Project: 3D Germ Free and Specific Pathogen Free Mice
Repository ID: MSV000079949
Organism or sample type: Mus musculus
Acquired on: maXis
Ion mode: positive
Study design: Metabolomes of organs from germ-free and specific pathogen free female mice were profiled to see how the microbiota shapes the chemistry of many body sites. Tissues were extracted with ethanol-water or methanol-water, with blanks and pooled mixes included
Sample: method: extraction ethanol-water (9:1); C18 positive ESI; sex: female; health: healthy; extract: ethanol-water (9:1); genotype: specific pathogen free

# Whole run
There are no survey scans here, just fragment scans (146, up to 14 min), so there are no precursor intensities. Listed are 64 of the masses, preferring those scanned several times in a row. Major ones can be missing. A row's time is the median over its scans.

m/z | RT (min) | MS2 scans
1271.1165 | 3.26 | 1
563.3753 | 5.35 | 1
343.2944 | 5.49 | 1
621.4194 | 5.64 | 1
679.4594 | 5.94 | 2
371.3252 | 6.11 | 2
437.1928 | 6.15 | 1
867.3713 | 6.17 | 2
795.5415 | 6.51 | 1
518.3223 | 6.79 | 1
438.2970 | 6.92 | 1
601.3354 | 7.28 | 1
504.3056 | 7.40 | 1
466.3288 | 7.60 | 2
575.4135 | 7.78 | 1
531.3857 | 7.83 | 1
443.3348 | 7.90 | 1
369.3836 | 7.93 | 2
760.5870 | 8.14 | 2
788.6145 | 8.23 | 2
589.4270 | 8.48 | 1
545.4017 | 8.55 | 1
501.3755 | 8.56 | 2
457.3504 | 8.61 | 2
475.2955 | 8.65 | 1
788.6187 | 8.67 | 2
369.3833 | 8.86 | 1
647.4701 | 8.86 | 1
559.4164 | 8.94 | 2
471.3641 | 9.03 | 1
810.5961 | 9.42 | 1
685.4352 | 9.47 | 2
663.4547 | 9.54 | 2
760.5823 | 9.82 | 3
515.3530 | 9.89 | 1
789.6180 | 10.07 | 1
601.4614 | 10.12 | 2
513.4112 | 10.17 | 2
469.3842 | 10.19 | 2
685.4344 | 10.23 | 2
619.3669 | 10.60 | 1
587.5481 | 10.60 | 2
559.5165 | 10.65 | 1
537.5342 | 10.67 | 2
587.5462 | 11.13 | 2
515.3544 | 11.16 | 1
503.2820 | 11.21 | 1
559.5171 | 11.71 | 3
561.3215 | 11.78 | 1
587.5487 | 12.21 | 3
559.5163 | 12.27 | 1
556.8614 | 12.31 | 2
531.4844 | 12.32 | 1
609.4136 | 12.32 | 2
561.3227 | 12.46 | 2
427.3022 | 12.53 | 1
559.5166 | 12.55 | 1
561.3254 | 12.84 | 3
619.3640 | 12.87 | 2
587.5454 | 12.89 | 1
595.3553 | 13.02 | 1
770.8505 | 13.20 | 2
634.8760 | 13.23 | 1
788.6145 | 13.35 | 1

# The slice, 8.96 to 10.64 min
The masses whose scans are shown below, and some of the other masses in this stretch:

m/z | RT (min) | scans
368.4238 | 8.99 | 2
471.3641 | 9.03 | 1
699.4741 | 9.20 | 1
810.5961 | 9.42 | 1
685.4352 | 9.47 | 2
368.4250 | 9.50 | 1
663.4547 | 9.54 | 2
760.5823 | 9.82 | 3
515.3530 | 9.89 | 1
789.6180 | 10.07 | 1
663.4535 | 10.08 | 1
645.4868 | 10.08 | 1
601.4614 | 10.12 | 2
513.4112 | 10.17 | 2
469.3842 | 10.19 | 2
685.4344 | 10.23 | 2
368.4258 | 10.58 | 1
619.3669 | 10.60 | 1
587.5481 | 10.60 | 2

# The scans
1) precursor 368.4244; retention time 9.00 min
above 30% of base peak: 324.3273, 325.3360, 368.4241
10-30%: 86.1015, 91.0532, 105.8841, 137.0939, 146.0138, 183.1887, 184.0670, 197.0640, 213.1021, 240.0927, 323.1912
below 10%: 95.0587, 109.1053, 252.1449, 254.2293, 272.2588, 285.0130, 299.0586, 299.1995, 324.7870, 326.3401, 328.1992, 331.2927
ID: Best ion formula, uncertain: C25H54N+. Much of the strong signal is not assigned to this ion.

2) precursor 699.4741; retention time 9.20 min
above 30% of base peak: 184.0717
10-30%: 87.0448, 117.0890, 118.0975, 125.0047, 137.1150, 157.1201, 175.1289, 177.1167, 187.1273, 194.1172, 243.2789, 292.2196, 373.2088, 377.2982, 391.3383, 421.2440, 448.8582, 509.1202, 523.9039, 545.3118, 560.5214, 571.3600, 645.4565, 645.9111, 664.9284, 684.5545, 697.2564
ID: No confident match or formula.

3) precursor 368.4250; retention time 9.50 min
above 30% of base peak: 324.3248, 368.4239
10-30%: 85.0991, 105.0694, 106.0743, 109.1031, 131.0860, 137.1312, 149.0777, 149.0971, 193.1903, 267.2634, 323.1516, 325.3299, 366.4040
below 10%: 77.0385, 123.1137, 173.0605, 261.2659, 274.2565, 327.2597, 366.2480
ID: Best ion formula, uncertain: C25H54N+. A better scan would help confirm this. Much of the strong signal is not assigned to this ion.

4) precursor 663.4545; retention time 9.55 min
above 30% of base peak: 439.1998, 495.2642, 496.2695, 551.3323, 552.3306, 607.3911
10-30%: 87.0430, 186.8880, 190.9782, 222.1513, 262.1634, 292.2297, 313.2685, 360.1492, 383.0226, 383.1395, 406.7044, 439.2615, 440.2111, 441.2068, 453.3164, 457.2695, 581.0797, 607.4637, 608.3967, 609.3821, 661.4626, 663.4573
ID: Composition C42H64O4P+; not identified further.

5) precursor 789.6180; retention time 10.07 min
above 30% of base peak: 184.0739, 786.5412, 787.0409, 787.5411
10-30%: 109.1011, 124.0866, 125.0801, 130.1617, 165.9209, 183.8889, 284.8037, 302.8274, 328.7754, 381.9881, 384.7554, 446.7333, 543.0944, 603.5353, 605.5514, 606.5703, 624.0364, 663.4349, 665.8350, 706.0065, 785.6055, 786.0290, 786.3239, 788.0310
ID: Unassigned.

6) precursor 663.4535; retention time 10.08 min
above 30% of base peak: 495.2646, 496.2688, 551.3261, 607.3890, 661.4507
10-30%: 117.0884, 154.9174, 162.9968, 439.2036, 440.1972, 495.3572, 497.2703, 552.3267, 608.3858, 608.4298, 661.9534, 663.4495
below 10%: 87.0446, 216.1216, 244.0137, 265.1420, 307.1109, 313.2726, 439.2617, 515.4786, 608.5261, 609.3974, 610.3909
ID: Tentatively Tris(2,4-di-tert-butylphenyl)phosphate, CC(C)(C)c1ccc(OP(=O)(Oc2ccc(C(C)(C)C)cc2C(C)(C)C)Oc2ccc(C(C)(C)C)cc2C(C)(C)C)c(C(C)(C)C)c1 or a related isomer (C42H63O4P, [M+H]+). Class: Organic phosphoric acids and derivatives.
Peak formulas, by exact mass: m/z 439.2036 C26H32O4P+ | m/z 495.2646 C30H40O4P+ | m/z 495.3572 C29H52O4P+ | m/z 551.3261 C34H48O4P+ | m/z 607.3890 C38H56O4P+ | m/z 663.4495 C42H64O4P+ (precursor)
Chance of each structure for C42H63O4P [M+H]+: 43% Tris(2,4-di-tert-butylphenyl)phosphate, CC(C)(C)c1ccc(OP(=O)(Oc2ccc(C(C)(C)C)cc2C(C)(C)C)Oc2ccc(C(C)(C)C)cc2C(C)(C)C)c(C(C)(C)C)c1 | 57% none of these

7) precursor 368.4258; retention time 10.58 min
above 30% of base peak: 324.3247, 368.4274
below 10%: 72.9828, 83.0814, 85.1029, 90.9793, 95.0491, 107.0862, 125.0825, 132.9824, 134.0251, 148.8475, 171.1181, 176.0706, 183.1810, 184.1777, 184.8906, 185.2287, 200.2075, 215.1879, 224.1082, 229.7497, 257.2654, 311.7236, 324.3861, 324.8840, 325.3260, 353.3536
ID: Best ion formula, uncertain: C25H54N+. A better scan would help confirm this.

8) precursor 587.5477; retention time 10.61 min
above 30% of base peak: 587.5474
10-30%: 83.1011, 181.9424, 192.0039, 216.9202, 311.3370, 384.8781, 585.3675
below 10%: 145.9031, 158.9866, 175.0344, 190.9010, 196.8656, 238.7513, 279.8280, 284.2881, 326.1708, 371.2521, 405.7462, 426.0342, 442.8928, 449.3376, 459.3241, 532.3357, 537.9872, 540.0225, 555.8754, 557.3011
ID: Best ion formula, uncertain: C36H72N2NaO2+. Another ion of the same compound would help confirm this.

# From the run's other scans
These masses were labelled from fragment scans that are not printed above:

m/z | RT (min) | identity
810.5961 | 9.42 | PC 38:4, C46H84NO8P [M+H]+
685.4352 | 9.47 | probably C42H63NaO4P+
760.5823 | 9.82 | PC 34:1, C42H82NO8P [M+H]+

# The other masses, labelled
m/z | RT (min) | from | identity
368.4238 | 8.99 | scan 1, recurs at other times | tentatively C25H54N+ (the spectrum may be mixed) (perhaps background, or a peak's tail)
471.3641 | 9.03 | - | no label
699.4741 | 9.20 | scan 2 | no label
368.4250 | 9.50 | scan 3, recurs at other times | tentatively C25H54N+ (the spectrum may be mixed) (perhaps background, or a peak's tail)
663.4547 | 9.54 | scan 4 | probably C42H64O4P+
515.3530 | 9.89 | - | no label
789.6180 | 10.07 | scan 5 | no label
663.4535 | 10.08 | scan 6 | tentatively Tris(2,4-di-tert-butylphenyl)phosphate or an isomer, C42H63O4P [M+H]+, usually a lab contaminant
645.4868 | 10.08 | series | probably an ethoxylated polymer, in a series 44.026 Da apart in neutral mass
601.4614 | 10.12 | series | probably an ethoxylated polymer, in a series 44.026 Da apart in neutral mass
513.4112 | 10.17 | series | probably an ethoxylated polymer, in a series 44.026 Da apart in neutral mass
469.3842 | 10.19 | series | probably an ethoxylated polymer, in a series 44.026 Da apart in neutral mass
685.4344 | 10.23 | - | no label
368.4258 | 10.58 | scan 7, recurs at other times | tentatively C25H54N+ (perhaps background, or a peak's tail)
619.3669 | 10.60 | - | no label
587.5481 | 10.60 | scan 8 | tentatively C36H72N2NaO2+